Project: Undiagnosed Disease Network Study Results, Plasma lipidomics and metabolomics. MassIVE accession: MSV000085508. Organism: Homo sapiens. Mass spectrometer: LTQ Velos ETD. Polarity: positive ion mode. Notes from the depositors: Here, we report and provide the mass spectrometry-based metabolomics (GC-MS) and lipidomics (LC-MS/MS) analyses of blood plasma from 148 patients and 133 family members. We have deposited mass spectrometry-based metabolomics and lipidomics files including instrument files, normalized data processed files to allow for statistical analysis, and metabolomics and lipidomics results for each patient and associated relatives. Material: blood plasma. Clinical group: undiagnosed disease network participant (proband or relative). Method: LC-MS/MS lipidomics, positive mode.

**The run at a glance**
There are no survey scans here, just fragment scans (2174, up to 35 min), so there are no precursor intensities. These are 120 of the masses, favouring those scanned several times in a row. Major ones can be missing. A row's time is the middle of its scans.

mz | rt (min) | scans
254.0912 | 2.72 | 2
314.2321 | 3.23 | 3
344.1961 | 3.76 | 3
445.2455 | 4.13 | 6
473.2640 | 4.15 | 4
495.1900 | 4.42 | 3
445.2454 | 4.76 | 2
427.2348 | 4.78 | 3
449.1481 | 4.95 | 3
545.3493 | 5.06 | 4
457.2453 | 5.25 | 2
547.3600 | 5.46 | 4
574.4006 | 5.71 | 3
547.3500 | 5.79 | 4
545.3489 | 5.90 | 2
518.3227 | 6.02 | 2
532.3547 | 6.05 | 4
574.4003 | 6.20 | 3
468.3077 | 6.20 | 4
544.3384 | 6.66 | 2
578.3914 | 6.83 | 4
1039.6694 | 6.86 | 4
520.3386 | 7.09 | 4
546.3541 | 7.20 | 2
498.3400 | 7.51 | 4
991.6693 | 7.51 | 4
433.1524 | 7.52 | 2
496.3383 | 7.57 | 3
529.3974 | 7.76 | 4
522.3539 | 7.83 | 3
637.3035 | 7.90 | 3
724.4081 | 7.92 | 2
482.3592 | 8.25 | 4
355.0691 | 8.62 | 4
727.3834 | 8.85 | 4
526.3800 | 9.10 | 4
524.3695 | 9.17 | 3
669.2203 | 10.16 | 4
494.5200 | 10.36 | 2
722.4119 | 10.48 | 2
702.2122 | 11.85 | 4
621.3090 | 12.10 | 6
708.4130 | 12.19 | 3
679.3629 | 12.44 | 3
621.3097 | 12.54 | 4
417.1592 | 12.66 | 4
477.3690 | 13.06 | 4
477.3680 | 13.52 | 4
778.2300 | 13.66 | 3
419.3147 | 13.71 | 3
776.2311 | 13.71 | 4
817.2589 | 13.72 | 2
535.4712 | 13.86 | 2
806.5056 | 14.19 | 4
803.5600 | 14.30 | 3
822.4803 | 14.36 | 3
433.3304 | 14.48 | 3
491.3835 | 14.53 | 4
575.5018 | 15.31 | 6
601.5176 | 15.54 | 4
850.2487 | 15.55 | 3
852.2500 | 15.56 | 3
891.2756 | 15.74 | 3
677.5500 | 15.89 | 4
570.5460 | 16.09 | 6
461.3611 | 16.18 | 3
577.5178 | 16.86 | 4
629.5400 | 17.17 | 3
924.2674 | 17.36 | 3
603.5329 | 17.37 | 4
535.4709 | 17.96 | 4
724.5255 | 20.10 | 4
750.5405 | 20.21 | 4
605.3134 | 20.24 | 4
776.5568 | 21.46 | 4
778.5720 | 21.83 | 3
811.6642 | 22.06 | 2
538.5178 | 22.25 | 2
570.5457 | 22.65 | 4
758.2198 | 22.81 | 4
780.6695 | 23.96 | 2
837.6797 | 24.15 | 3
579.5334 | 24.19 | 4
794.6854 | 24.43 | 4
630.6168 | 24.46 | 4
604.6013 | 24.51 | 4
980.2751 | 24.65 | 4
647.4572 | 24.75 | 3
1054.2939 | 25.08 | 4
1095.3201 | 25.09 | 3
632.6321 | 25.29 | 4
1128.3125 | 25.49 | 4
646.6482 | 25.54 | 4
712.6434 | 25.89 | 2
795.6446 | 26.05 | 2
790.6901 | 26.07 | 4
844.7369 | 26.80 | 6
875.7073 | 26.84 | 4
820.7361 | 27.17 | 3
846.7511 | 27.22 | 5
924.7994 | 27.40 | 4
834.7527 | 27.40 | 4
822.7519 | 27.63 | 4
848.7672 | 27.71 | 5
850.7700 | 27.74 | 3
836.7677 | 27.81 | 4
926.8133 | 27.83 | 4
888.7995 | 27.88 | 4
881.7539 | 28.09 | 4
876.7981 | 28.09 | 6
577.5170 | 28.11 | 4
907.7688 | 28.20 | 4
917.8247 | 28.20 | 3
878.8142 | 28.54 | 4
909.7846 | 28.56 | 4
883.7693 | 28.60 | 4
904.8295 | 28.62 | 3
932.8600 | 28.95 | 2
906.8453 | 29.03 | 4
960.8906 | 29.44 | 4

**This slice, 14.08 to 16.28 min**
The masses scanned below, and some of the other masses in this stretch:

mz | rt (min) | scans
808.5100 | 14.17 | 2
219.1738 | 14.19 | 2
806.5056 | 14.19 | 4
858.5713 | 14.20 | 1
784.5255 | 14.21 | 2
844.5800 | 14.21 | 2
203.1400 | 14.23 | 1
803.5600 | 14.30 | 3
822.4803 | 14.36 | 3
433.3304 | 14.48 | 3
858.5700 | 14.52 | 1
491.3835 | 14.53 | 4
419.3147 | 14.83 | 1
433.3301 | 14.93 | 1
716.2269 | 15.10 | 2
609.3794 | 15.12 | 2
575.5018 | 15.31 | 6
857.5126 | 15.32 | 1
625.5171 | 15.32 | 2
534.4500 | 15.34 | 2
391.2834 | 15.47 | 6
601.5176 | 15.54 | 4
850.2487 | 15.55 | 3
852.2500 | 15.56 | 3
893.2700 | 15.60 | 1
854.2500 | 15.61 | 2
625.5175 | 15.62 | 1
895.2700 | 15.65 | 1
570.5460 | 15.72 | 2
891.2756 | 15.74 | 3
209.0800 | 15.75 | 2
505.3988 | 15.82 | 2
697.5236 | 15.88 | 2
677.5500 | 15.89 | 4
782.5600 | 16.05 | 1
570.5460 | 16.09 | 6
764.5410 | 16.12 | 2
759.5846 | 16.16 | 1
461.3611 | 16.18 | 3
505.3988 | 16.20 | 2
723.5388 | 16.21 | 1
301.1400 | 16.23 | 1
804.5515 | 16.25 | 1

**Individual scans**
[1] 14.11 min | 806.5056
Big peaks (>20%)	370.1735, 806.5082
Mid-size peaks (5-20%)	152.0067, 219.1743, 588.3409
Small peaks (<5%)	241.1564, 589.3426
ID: Tentatively CC(C)Cc1cc(Cn2c(=O)n(Cc3cc(CC(C)C)c(O)c(C(C)(C)C)c3)c(=O)n(Cc3cc(CC(C)C)c(O)c(C(C)(C)C)c3)c2=O)cc(C(C)(C)C)c1O or a related isomer (C48H69N3O6, [M+Na]+). Class: Benzene and substituted derivatives.
Peaks: 152.0067: C3H3N3NaO3+; 219.1743: C15H23O+; 241.1564: C15H22NaO+; 370.1735: C18H25N3NaO4+; 806.5082: precursor

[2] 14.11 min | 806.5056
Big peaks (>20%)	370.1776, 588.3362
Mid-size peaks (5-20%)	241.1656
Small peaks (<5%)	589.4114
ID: Tentative composition C48H69N3NaO6+. A better scan would help confirm this.

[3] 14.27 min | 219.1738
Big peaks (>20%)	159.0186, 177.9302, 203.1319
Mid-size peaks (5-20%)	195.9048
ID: Tentative composition C15H23O+. A better scan would help confirm this. Some main peaks are unassigned, so the spectrum may be mixed.

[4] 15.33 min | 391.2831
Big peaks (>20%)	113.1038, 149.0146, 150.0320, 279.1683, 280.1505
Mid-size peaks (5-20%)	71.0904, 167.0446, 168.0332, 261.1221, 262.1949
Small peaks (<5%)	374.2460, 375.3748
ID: Tentative composition C24H39O4+. A better scan would help confirm this. Some main peaks are unassigned, so the spectrum may be mixed.

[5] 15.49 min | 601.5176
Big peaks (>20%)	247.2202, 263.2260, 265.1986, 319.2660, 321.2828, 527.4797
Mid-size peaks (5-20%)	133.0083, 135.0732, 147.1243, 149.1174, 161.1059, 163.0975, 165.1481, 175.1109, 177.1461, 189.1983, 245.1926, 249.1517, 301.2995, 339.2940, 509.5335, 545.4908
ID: Tentative composition C39H69O4+. A better scan would help confirm this.

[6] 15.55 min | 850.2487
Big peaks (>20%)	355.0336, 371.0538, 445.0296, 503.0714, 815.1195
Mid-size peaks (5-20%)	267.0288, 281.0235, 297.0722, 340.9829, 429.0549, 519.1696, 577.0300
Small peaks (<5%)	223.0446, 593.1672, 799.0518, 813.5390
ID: Likely siloxane background ion. A better scan would help confirm this.

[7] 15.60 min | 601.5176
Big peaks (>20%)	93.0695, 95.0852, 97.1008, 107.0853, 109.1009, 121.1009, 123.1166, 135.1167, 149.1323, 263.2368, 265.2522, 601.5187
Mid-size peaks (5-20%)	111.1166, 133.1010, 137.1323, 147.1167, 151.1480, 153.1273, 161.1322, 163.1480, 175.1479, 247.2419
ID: Likely formula C39H70O5 ([M+H-H2O]+, ion C39H69O4+).
Peaks: 93.0695: C7H9+; 95.0852: C7H11+; 97.1008: C7H13+; 107.0853: C8H11+; 109.1009: C8H13+; 111.1166: C8H15+; 121.1009: C9H13+; 123.1166: C9H15+; 133.1010: C10H13+; 135.1167: C10H15+; 137.1323: C10H17+; 147.1167: C11H15+; 149.1323: C11H17+; 151.1480: C11H19+; 153.1273: C10H17O+; 161.1322: C12H17+; 163.1480: C12H19+; 175.1479: C13H19+; 247.2419: C18H31+; 263.2368: C18H31O+; 265.2522: C18H33O+; 601.5187: precursor

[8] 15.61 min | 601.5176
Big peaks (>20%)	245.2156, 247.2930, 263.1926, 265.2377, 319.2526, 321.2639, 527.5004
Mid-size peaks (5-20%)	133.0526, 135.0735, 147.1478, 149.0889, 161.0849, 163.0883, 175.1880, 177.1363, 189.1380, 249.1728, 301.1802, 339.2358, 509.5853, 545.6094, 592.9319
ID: Tentative composition C39H69O4+. A better scan would help confirm this. Some main peaks are unassigned, so the spectrum may be mixed.

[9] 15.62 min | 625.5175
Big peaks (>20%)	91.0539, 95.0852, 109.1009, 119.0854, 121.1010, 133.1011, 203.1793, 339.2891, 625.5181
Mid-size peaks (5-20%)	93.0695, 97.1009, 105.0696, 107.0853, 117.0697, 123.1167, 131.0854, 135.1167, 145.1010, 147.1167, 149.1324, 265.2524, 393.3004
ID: Likely formula C41H70O5 ([M+H-H2O]+, ion C41H69O4+).
Peaks: 91.0539: C7H7+; 93.0695: C7H9+; 95.0852: C7H11+; 97.1009: C7H13+; 105.0696: C8H9+; 107.0853: C8H11+; 109.1009: C8H13+; 117.0697: C9H9+; 119.0854: C9H11+; 121.1010: C9H13+; 123.1167: C9H15+; 131.0854: C10H11+; 133.1011: C10H13+; 135.1167: C10H15+; 145.1010: C11H13+; 147.1167: C11H15+; 149.1324: C11H17+; 203.1793: C15H23+; 265.2524: C18H33O+; 339.2891: C21H39O3+; 393.3004: C24H41O4+; 625.5181: precursor

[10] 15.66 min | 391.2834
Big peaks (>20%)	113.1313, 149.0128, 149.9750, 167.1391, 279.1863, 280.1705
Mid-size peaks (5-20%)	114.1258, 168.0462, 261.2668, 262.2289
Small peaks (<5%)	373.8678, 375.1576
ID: Tentative composition C24H39O4+. A better scan would help confirm this. Some main peaks are unassigned, so the spectrum may be mixed.

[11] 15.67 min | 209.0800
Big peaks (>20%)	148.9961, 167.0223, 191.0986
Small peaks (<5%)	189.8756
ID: Tentative composition C11H13O4+. Some main peaks are unassigned, so the spectrum may be mixed.

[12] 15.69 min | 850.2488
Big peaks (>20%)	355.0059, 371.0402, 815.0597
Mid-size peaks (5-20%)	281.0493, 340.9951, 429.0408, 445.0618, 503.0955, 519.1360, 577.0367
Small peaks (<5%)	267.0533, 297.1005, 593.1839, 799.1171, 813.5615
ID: Likely siloxane background ion. A better scan would help confirm this.

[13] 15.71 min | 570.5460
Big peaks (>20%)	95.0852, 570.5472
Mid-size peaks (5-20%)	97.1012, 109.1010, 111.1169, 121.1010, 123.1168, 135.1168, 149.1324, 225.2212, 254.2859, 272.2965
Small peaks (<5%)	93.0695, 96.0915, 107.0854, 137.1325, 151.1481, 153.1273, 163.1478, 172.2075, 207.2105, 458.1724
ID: Small ions: 163.1478 C12H19+, 153.1273 C10H17O+, 151.1481 C11H19+, 149.1324 C11H17+, 137.1325 C10H17+, 135.1168 C10H15+, 123.1168 C9H15+, 121.1010 C9H13+, 111.1169 C8H15+, 109.1010 C8H13+, 107.0854 C8H11+, 97.1012 C7H13+, 95.0852 C7H11+, 93.0695 C7H9+.

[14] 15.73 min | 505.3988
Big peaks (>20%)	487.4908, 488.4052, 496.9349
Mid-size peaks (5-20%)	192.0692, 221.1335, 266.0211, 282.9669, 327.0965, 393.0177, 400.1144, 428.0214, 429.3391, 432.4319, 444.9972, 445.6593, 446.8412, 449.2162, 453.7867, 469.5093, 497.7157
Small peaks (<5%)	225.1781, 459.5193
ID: Tentative composition C30H53N2O4+. A better scan would help confirm this. Some main peaks are unassigned, so the spectrum may be mixed.

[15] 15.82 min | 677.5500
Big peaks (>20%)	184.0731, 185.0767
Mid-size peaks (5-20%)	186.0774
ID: Likely inorganic or metal-containing ion. A better scan would help confirm this.

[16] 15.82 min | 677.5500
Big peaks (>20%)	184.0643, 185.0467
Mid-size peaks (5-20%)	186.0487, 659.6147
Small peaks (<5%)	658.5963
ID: Likely inorganic or metal-containing ion. A better scan would help confirm this.

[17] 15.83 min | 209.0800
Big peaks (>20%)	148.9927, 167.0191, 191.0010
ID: Tentative composition C11H13O4+. Some main peaks are unassigned, so the spectrum may be mixed.

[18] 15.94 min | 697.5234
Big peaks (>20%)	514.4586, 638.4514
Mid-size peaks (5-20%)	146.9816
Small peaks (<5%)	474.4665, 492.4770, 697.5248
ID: [M+Na]+ of SM 32:1;O2, C37H75N2O6P.
Peaks: 146.9816: C2H5NaO4P+; 514.4586: C32H61NNaO2+; 638.4514: C34H66NNaO6P+; 697.5248: precursor

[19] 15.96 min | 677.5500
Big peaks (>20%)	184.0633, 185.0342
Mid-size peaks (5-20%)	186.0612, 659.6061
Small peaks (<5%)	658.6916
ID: Likely inorganic or metal-containing ion. A better scan would help confirm this.

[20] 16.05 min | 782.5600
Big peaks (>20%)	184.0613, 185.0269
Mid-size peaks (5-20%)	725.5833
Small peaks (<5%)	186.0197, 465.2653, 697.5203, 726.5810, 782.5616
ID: Tentative composition C44H79NO8P+. What was isolated is the M+2 isotope of that ion.

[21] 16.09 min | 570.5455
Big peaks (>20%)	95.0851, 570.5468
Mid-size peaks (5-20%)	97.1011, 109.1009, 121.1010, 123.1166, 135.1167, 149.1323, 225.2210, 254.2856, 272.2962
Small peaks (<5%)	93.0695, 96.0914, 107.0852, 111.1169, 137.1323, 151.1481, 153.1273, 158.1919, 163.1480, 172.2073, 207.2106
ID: Small ions: 163.1480 C12H19+, 153.1273 C10H17O+, 151.1481 C11H19+, 149.1323 C11H17+, 137.1323 C10H17+, 135.1167 C10H15+, 123.1166 C9H15+, 121.1010 C9H13+, 111.1169 C8H15+, 109.1009 C8H13+, 107.0852 C8H11+, 97.1011 C7H13+, 95.0851 C7H11+, 93.0695 C7H9+.

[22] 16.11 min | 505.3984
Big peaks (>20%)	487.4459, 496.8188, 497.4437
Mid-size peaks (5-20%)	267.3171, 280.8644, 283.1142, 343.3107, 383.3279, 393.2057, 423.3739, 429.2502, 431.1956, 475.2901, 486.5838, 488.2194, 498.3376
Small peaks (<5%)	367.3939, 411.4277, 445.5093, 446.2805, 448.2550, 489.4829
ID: Composition C30H53N2O4+; not identified further. A better scan would help confirm this. Some main peaks are unassigned, so the spectrum may be mixed.

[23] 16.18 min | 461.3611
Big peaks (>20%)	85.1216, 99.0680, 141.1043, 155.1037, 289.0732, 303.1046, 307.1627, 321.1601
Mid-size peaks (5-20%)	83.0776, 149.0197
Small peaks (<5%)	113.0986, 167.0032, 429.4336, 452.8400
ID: Tentative composition C29H49O4+. A better scan would help confirm this. Some main peaks are unassigned, so the spectrum may be mixed.

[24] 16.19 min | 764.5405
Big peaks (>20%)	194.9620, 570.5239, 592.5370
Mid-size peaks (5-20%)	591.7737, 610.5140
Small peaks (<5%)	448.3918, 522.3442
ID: Tentative composition C40H79NO10P+. A better scan would help confirm this.

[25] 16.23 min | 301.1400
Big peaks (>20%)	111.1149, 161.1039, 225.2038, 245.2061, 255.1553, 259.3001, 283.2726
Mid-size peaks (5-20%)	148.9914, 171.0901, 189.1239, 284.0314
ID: Composition C16H22NaO4+; not identified further. This ion alone may not settle the call.

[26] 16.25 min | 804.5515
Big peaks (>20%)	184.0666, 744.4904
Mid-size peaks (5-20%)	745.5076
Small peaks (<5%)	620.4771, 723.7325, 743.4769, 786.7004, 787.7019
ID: Composition C46H79NO8P+; not identified further. A better scan would help confirm this.

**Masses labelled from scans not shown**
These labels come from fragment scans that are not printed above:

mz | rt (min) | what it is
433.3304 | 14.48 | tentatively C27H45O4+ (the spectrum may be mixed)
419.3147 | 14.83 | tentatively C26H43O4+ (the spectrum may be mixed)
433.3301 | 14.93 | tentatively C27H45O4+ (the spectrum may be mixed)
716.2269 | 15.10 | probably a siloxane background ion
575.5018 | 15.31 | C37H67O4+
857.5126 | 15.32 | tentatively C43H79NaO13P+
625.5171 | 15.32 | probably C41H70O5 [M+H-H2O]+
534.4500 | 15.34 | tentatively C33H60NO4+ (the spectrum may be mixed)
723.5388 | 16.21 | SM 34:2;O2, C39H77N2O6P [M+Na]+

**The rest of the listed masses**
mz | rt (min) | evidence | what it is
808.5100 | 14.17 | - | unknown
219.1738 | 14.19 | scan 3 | tentatively C15H23O+ (the spectrum may be mixed)
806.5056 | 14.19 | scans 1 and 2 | tentatively CC(C)Cc1cc(Cn2c(=O)n(Cc3cc(CC(C)C)c(O)c(C(C)(C)C)c3)c(=O)n(Cc3cc(CC(C)C)c(O)c(C(C)(C)C)c3)c2=O)cc(C(C)(C)C)c1O or an isomer, C48H69N3O6 [M+Na]+, usually a lab contaminant
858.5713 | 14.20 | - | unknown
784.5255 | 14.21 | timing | probably [M+H]+ of the molecule that gives 806.5056 (C48H69N3O6), usually a lab contaminant
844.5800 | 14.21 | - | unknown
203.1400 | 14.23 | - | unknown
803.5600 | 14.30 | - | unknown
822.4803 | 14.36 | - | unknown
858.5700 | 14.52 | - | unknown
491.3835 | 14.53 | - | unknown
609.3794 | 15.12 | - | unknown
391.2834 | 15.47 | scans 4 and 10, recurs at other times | tentatively C24H39O4+ (the spectrum may be mixed) (perhaps background, or a peak's tail)
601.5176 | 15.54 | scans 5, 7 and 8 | probably C39H70O5 [M+H-H2O]+
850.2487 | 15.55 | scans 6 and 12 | probably a siloxane background ion
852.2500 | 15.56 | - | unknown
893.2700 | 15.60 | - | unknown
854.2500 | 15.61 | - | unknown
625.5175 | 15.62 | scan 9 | probably C41H70O5 [M+H-H2O]+
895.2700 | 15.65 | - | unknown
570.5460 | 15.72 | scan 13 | unknown
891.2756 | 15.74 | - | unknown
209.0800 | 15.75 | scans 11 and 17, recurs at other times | tentatively C11H13O4+ (the spectrum may be mixed) (perhaps background, or a peak's tail)
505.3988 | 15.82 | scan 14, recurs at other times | tentatively C30H53N2O4+ (the spectrum may be mixed) (perhaps background, or a peak's tail)
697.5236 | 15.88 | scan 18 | SM 32:1;O2, C37H75N2O6P [M+Na]+
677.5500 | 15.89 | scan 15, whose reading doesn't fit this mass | unknown
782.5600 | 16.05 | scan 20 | perhaps an isotope peak of C44H79NO8P+
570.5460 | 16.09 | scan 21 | unknown
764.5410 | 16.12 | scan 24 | tentatively C40H79NO10P+
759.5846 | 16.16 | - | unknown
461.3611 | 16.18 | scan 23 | tentatively C29H49O4+ (the spectrum may be mixed)
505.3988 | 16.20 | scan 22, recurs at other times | probably C30H53N2O4+ (the spectrum may be mixed) (perhaps background, or a peak's tail)
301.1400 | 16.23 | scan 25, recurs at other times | probably C16H22NaO4+ (perhaps background, or a peak's tail)
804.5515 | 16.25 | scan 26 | probably C46H79NO8P+

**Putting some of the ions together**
- At 14.19 min, 2 masses probably come from one molecule, tentatively CC(C)Cc1cc(Cn2c(=O)n(Cc3cc(CC(C)C)c(O)c(C(C)(C)C)c3)c(=O)n(Cc3cc(CC(C)C)c(O)c(C(C)(C)C)c3)c2=O)cc(C(C)(C)C)c1O or an isomer (C48H69N3O6), usually a lab contaminant: 806.5056 [M+Na]+ and 784.5255 [M+H]+.